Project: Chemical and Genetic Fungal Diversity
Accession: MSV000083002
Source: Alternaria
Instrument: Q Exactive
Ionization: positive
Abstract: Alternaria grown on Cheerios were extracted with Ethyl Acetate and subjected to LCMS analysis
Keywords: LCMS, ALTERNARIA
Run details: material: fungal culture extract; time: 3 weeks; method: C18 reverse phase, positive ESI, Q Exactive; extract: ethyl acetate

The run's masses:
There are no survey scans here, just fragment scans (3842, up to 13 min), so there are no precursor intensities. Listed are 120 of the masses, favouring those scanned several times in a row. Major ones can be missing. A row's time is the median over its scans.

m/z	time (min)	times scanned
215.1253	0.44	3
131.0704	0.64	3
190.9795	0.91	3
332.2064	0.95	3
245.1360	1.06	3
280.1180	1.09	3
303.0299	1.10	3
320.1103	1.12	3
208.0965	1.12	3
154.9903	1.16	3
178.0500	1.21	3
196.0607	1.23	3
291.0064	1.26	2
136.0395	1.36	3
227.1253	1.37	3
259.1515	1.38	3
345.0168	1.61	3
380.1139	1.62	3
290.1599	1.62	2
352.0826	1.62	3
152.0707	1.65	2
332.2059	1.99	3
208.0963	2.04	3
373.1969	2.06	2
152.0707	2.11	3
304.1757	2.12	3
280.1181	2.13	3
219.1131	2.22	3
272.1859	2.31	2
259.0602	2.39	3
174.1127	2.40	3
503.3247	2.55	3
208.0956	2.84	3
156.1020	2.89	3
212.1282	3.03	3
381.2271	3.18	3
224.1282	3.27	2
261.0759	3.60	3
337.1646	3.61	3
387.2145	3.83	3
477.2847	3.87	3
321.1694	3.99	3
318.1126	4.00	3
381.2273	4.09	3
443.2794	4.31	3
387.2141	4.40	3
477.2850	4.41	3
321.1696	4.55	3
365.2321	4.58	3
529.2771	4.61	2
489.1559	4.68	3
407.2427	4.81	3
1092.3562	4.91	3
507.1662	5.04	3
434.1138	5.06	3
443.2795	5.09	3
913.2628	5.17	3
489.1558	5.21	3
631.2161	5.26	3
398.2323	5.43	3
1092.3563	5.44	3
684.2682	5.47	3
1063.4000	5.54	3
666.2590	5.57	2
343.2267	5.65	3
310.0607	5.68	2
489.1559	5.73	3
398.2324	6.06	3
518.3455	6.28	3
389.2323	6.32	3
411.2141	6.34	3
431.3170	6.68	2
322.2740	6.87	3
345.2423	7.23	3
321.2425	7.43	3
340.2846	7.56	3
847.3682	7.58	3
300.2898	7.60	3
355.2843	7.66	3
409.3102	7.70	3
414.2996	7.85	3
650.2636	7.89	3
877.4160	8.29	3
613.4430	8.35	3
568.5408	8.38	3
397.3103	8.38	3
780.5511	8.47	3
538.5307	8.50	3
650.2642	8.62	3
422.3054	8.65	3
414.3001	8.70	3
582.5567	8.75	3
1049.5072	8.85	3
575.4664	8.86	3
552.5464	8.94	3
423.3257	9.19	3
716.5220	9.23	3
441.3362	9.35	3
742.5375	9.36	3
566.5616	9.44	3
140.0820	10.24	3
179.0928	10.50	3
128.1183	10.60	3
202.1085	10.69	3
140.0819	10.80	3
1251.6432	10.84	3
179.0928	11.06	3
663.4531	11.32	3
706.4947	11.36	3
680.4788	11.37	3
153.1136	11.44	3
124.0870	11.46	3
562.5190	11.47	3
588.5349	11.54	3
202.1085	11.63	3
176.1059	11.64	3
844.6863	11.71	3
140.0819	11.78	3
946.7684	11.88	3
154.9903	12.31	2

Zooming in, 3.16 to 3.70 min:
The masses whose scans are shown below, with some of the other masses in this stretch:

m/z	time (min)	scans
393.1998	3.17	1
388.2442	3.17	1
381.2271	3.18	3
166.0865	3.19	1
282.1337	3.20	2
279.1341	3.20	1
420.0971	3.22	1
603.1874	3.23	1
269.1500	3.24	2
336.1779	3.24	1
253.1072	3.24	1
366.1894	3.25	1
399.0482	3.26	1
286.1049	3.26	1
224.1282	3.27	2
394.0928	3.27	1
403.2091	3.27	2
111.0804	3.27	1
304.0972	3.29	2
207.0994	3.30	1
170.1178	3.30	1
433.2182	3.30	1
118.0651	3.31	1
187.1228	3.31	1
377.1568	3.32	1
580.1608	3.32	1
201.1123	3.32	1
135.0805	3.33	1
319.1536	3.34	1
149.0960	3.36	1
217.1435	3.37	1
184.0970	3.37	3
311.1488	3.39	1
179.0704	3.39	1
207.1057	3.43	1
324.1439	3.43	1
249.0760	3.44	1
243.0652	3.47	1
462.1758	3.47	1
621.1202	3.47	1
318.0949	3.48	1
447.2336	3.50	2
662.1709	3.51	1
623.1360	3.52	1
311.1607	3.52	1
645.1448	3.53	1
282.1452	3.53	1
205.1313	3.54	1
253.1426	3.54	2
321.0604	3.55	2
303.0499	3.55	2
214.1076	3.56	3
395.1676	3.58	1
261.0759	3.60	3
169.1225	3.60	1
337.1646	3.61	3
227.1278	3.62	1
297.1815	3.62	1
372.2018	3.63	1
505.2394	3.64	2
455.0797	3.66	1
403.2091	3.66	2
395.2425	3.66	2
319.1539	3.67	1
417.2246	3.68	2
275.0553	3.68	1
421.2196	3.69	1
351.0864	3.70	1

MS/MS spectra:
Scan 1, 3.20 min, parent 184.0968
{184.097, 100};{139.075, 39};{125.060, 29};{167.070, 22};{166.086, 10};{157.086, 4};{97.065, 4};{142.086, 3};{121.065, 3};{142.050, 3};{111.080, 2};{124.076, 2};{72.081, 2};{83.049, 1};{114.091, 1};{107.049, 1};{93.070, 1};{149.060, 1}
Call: Ion formula C9H14NO3+; adduct and structure open.
Annotated peaks: 184.097 C9H14NO3+ (precursor) | 167.070 C9H11O3+ | 166.086 C9H12NO2+ | 157.086 C8H13O3+ | 142.086 C7H12NO2+ | 142.050 C6H8NO3+ | 139.075 C8H11O2+ | 125.060 C7H9O2+ | 124.076 C7H10NO+ | 121.065 C8H9O+ | 111.080 C7H11O+ | 97.065 C6H9O+ | 72.081 C4H10N+

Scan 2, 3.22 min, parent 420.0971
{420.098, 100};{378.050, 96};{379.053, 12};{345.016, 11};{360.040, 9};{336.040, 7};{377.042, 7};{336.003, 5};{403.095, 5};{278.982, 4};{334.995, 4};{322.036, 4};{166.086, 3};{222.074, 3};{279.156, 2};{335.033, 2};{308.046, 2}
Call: Reads as iron adduct ion (FeC18H24N2O6+).

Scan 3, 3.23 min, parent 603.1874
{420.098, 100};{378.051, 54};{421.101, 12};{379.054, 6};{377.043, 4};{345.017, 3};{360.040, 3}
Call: Tentative composition C28H34NaO13+. The selected precursor is its M+2 isotope peak.

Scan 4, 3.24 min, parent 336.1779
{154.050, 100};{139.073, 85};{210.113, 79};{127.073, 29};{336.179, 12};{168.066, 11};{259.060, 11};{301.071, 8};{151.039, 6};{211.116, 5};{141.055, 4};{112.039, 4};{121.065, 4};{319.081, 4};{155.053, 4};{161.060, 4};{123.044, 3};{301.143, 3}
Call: Tentative composition C16H27NNaO5+. This ion alone may not settle the call.
Annotated peaks: 336.179 C16H27NNaO5+ (precursor) | 210.113 C11H16NO3+ | 168.066 C8H10NO3+ | 154.050 C7H8NO3+ | 151.039 C8H7O3+ | 141.055 C7H9O3+ | 139.073 C6H12NaO2+ | 127.073 C5H12NaO2+

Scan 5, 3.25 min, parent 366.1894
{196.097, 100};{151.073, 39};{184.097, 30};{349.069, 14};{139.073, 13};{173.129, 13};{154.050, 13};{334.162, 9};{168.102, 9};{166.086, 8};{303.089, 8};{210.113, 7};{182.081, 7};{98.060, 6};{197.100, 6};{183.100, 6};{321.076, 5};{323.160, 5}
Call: Small ions: 173.129 C8H17N2O2+, 154.050 C7H8NO3+, 98.060 C5H8NO+. Formula: undetermined. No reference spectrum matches.

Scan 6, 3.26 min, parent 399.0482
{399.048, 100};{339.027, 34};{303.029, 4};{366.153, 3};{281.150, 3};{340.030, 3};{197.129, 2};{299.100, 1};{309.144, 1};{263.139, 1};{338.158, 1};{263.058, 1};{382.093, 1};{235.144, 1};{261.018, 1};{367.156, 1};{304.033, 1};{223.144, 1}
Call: Likely formula C15H18Cl2N2O5 ([M+Na]+, ion C15H18Cl2N2NaO5+). This ion alone may not settle the call.
Annotated peaks: 399.048 C15H18Cl2N2NaO5+ (precursor) | 339.027 C13H14Cl2N2NaO3+ | 303.029 C12H13Cl2N2O3+ | 197.129 C10H17N2O2+

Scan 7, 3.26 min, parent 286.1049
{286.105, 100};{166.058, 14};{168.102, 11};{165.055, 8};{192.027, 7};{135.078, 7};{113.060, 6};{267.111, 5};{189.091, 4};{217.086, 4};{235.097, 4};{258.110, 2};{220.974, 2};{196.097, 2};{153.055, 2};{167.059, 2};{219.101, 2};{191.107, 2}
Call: Likely formula C14H17NO4 ([M+Na]+, ion C14H17NNaO4+). A better scan would help confirm this.
Annotated peaks: 286.105 C14H17NNaO4+ (precursor) | 258.110 C13H17NNaO3+ | 235.097 C13H15O4+ | 219.101 C13H15O3+ | 217.086 C13H13O3+ | 196.097 C10H14NO3+ | 192.027 C7H7NNaO4+ | 191.107 C12H15O2+ | 189.091 C12H13O2+ | 168.102 C9H14NO2+ | 165.055 C9H9O3+ | 153.055 C8H9O3+ | 135.078 C7H12NaO+ | 113.060 C6H9O2+

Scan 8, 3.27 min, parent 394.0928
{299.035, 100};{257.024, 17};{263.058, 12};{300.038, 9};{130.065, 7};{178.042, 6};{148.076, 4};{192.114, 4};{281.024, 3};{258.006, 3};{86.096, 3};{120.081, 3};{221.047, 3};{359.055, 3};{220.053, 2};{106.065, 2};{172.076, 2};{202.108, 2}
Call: Appears at about the same time as scan 6, and together they fit one molecule, C15H18Cl2N2O5, as [M+Na]+ there and [M+NH4]+ here. So this ion is probably C15H22Cl2N3O5+.
Annotated peaks: 299.035 C13H13Cl2N2O2+ | 263.058 C13H12ClN2O2+ | 257.024 C11H11Cl2N2O+ | 192.114 C10H14N3O+ | 178.042 C10H9ClN+ | 148.076 C9H10NO+ | 130.065 C9H8N+
Possible structures for C15H18Cl2N2O5 [M+NH4]+ (probability): 0.20 CC(=O)Nc1ccc(C(O)C(COC(C)=O)NC(=O)C(Cl)Cl)cc1 (in silico) | 0.80 none of these

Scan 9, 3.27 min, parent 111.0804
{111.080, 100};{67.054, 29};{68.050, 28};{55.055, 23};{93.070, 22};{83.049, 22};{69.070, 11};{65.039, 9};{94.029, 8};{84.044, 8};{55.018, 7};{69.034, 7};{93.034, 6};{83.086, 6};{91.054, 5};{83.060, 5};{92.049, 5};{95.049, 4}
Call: Precursor loses H2O to 93.070, C2H4 to 83.049, C2H2O to 69.070, C2H6O to 65.039. Small ions: 95.049 C6H7O+, 93.070 C7H9+, 83.086 C6H11+, 83.060 C4H7N2+, 83.049 C5H7O+, 69.070 C5H9+, 69.034 C4H5O+, 68.050 C4H6N+, 67.054 C5H7+, 65.039 C5H5+, 55.055 C4H7+, 55.018 C3H3O+. Formula: undetermined. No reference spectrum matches.

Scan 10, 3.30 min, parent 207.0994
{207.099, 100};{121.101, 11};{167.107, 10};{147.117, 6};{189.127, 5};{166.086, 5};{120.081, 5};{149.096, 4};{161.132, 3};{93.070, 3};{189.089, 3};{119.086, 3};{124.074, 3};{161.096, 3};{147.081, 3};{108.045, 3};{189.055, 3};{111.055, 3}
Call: Precursor loses H2O to 189.089. Small ions: 121.101 C9H13+, 93.070 C7H9+. Formula: undetermined. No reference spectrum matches.

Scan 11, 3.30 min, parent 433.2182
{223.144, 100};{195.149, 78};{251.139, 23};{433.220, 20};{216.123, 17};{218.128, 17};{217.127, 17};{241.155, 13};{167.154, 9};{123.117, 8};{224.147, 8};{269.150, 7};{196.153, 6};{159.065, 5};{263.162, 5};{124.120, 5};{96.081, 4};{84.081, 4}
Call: Tentative composition C22H34NaO7+. A better scan would help confirm this.

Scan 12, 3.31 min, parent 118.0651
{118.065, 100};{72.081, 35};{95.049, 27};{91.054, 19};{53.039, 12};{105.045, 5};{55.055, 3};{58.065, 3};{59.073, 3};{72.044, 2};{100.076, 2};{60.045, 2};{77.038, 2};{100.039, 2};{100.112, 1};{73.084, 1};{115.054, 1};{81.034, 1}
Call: Tentative composition C8H8N+.

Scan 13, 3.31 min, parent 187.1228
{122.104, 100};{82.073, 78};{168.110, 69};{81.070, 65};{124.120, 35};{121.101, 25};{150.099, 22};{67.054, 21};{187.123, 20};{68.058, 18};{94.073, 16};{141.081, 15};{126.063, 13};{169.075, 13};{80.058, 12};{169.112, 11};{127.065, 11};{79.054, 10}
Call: Precursor loses C2H6O to 141.081. Small ions: 81.070 C6H9+, 79.054 C6H7+, 67.054 C5H7+. Formula: undetermined. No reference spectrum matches.

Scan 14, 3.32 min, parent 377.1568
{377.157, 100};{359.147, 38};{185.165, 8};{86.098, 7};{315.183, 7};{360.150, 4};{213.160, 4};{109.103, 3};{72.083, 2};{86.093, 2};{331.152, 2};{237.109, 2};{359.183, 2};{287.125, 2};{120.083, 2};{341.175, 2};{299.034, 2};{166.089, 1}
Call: Likely formula C18H26O7 ([M+Na]+, ion C18H26NaO7+).
Annotated peaks: 377.157 C18H26NaO7+ (precursor) | 359.147 C18H24NaO6+ | 331.152 C17H24NaO5+ | 287.125 C15H20NaO4+ | 237.109 C11H18NaO4+

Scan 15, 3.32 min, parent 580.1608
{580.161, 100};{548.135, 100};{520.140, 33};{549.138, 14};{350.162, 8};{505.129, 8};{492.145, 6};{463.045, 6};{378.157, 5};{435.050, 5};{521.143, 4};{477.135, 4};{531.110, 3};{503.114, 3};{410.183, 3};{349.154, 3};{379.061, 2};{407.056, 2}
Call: Precursor loses CH4O to 548.135, C2H4O2 to 520.140. Formula: undetermined. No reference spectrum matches.

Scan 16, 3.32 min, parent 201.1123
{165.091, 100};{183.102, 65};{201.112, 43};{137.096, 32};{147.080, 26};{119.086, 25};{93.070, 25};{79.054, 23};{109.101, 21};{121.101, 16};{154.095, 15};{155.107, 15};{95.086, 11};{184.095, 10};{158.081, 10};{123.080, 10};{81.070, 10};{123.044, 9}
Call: Ion formula C10H17O4+; adduct and structure open.
Annotated peaks: 201.112 C10H17O4+ (precursor) | 183.102 C10H15O3+ | 165.091 C10H13O2+ | 155.107 C9H15O2+ | 147.080 C10H11O+ | 137.096 C9H13O+ | 123.080 C8H11O+ | 123.044 C7H7O2+ | 121.101 C9H13+ | 119.086 C9H11+ | 109.101 C8H13+ | 95.086 C7H11+ | 93.070 C7H9+ | 81.070 C6H9+ | 79.054 C6H7+

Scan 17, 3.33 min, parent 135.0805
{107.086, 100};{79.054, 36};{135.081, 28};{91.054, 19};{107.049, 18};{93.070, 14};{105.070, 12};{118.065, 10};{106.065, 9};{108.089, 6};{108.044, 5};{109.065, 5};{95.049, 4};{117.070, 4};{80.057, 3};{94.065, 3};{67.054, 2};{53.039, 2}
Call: Ion formula C9H11O+; adduct and structure open.
Annotated peaks: 135.081 C9H11O+ (precursor) | 109.065 C7H9O+ | 107.086 C8H11+ | 107.049 C7H7O+ | 105.070 C8H9+ | 95.049 C6H7O+ | 93.070 C7H9+ | 91.054 C7H7+ | 79.054 C6H7+

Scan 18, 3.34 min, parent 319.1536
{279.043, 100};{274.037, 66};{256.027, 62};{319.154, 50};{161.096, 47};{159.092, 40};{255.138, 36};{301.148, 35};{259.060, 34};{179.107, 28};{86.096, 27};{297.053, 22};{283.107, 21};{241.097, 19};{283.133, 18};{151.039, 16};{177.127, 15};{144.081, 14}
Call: Precursor loses 2 H2O to 283.133, CH2O2 + H2O to 255.138. Small ions: 159.092 C10H11N2+, 144.081 C10H10N+, 86.096 C5H12N+. Commonly read as 159.092 (tryptophan immonium), 86.096 (leucine or isoleucine immonium), though other structures fit. Formula: undetermined. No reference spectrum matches.

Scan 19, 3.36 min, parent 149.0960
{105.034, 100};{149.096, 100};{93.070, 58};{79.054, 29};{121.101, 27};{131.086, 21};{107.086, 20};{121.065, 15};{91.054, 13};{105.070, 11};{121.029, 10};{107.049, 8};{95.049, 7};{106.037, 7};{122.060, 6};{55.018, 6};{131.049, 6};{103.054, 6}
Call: Ion formula C10H13O+; adduct and structure open.
Annotated peaks: 149.096 C10H13O+ (precursor) | 131.086 C10H11+ | 121.101 C9H13+ | 121.065 C8H9O+ | 107.086 C8H11+ | 107.049 C7H7O+ | 105.070 C8H9+ | 105.034 C7H5O+ | 103.054 C8H7+ | 95.049 C6H7O+ | 93.070 C7H9+ | 91.054 C7H7+ | 79.054 C6H7+ | 55.018 C3H3O+

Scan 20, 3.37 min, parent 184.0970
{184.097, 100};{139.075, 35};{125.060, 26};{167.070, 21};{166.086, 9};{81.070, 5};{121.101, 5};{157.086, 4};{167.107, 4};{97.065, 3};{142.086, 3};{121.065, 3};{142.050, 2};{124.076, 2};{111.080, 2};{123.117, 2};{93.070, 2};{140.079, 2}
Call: Ion formula C9H14NO3+; adduct and structure open.
Annotated peaks: 184.097 C9H14NO3+ (precursor) | 167.070 C9H11O3+ | 166.086 C9H12NO2+ | 157.086 C8H13O3+ | 142.086 C7H12NO2+ | 142.050 C6H8NO3+ | 139.075 C8H11O2+ | 125.060 C7H9O2+ | 124.076 C7H10NO+ | 121.065 C8H9O+ | 111.080 C7H11O+ | 97.065 C6H9O+ | 93.070 C7H9+ | 81.070 C6H9+

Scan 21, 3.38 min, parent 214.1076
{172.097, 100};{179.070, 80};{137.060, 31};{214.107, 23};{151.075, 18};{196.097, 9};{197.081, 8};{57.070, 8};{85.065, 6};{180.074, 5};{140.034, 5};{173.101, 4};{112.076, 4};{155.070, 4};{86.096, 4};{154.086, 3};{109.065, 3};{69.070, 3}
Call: Ion formula C10H16NO4+; adduct and structure open.
Annotated peaks: 214.107 C10H16NO4+ (precursor) | 197.081 C10H13O4+ | 196.097 C10H14NO3+ | 179.070 C10H11O3+ | 172.097 C8H14NO3+ | 151.075 C9H11O2+ | 140.034 C6H6NO3+ | 137.060 C8H9O2+ | 85.065 C5H9O+ | 57.070 C4H9+

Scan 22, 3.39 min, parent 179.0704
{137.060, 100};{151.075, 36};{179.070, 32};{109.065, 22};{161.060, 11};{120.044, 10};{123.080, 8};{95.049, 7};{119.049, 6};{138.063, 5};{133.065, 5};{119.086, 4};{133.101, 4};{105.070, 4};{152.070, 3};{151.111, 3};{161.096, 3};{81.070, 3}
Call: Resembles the [M+H-H2O]+ spectrum of 3-(2-hydroxyphenyl)propanoate (O=C(O)CCc1ccccc1O, m/z 149.0597); the precursor differs by +CH2O. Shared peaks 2, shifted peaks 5. That gives C10H11O3+. The link is tentative.
Annotated peaks: 179.070 C10H11O3+ (precursor) | 151.075 C9H11O2+ | 137.060 C8H9O2+ | 133.065 C9H9O+ | 123.080 C8H11O+ | 109.065 C7H9O+ | 95.049 C6H7O+

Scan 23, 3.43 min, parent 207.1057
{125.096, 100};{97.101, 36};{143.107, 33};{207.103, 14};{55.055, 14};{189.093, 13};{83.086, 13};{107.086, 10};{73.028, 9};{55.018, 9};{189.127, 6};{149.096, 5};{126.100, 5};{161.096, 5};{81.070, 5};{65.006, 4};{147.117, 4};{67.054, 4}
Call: Likely formula C9H18O3S ([M+H]+, ion C9H19O3S+).
Annotated peaks: 207.103 C9H19O3S+ (precursor) | 143.107 C8H15O2+ | 125.096 C8H13O+ | 107.086 C8H11+ | 97.101 C7H13+ | 83.086 C6H11+ | 81.070 C6H9+ | 73.028 C3H5O2+ | 67.054 C5H7+ | 65.006 CH5OS+ | 55.055 C4H7+ | 55.018 C3H3O+
Possible structures for C9H18O3S [M+H]+ (probability): 0.12 C[S+]([O-])CCCCCCCC(=O)O (in silico) | 0.88 none of these

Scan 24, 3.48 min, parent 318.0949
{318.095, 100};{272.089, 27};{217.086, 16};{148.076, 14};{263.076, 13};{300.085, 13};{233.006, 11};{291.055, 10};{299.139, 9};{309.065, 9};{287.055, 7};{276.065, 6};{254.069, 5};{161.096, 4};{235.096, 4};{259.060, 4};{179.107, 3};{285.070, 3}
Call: Likely formula C14H17NO6 ([M+Na]+, ion C14H17NNaO6+).
Annotated peaks: 318.095 C14H17NNaO6+ (precursor) | 300.085 C14H15NNaO5+ | 272.089 C13H15NNaO4+ | 263.076 C11H14NNaO5+• | 259.060 C14H11O5+ | 235.096 C13H15O4+ | 233.006 C9H6NaO6+ | 217.086 C13H13O3+ | 179.107 C11H15O2+ | 161.096 C11H13O+ | 148.076 C9H10NO+

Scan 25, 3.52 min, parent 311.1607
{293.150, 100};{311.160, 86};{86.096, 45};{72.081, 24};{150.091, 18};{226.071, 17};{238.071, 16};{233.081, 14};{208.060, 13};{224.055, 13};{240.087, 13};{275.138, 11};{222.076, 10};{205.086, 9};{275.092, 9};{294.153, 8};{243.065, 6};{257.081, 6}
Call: Level 4: C15H22N2O5 | [M+H]+.
Annotated peaks: 311.160 C15H23N2O5+ (precursor) | 293.150 C15H21N2O4+ | 275.138 C15H19N2O3+ | 240.087 C11H14NO5+ | 238.071 C11H12NO5+ | 233.081 C13H13O4+ | 226.071 C10H12NO5+ | 224.055 C10H10NO5+ | 222.076 C11H12NO4+ | 208.060 C10H10NO4+ | 205.086 C12H13O3+ | 150.091 C9H12NO+ | 86.096 C5H12N+ | 72.081 C4H10N+

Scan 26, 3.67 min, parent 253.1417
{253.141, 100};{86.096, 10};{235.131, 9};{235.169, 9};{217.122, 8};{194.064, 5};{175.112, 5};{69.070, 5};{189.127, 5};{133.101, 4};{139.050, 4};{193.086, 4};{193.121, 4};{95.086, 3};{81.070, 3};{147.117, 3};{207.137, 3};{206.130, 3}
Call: Precursor loses H2O to 235.131, CH2O2 to 207.137, C2H4O2 to 193.121. Small ions: 147.117 C11H15+, 95.086 C7H11+, 86.096 C5H12N+, 81.070 C6H9+, 69.070 C5H9+. Commonly read as 86.096 (leucine or isoleucine immonium), though other structures fit. Formula: undetermined. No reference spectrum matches.

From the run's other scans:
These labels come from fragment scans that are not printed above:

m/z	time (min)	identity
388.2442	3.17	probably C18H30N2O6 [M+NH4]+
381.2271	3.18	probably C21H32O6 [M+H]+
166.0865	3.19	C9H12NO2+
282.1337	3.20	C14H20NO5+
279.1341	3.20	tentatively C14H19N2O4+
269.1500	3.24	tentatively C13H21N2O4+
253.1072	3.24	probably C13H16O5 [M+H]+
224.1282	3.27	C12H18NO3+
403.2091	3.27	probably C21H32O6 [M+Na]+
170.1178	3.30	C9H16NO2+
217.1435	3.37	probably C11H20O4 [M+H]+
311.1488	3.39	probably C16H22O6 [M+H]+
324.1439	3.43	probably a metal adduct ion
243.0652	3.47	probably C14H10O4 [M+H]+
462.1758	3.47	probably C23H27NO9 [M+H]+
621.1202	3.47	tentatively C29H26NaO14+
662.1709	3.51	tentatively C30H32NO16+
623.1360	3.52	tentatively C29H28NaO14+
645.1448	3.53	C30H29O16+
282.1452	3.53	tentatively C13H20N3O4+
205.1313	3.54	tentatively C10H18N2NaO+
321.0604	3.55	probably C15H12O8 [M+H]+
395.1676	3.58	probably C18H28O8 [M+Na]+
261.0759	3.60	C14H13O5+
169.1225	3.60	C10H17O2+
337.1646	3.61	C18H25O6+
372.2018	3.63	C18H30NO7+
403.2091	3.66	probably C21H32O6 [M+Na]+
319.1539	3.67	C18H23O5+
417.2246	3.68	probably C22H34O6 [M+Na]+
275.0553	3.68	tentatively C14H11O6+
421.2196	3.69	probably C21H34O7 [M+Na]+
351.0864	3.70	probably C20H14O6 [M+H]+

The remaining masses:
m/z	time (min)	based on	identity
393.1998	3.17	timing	probably [M+Na]+ of the molecule that gives 388.2442 (C18H30N2O6)
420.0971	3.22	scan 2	probably an iron adduct ion
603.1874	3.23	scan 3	perhaps an isotope peak of C28H34NaO13+
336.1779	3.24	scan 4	tentatively C16H27NNaO5+
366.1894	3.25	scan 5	unknown
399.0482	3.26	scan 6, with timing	probably [M+Na]+ of the molecule that gives 394.0928 (C15H18Cl2N2O5)
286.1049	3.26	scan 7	probably C14H17NO4 [M+Na]+
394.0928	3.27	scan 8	probably C15H18Cl2N2O5 [M+NH4]+
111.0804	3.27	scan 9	unknown
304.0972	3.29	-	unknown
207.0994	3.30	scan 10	unknown
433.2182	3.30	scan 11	tentatively C22H34NaO7+
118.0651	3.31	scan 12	tentatively C8H8N+
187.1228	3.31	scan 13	unknown
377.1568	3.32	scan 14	probably C18H26O7 [M+Na]+
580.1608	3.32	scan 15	unknown
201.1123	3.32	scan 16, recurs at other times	C10H17O4+ (perhaps background, or a peak's tail)
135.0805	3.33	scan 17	C9H11O+
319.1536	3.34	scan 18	unknown
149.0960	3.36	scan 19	C10H13O+
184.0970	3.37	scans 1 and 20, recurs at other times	C9H14NO3+ (perhaps background, or a peak's tail)
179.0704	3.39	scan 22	C10H11O3+
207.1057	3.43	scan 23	probably C9H18O3S [M+H]+
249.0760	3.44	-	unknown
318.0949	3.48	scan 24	probably C14H17NO6 [M+Na]+
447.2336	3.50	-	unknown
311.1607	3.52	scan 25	probably C15H22N2O5 [M+H]+
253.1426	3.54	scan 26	unknown
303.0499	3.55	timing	probably [M+H-H2O]+ of the molecule that gives 321.0604 (C15H12O8)
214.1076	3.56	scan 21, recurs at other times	C10H16NO4+ (perhaps background, or a peak's tail)
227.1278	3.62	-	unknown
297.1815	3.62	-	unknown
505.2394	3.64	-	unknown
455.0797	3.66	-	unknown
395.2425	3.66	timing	probably [M+H]+ of the molecule that gives 417.2246 (C22H34O6)

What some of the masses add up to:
- At 3.17 min, 2 masses probably come from one molecule, C18H30N2O6: 388.2442 [M+NH4]+ and 393.1998 [M+Na]+.
- At 3.27 min, 2 masses probably come from one molecule, C15H18Cl2N2O5: 394.0928 [M+NH4]+ and 399.0482 [M+Na]+.
- At 3.55 min, 2 masses probably come from one molecule, C15H12O8: 321.0604 [M+H]+ and 303.0499 [M+H-H2O]+.
- At 3.68 min, 2 masses probably come from one molecule, C22H34O6: 417.2246 [M+Na]+ and 395.2425 [M+H]+.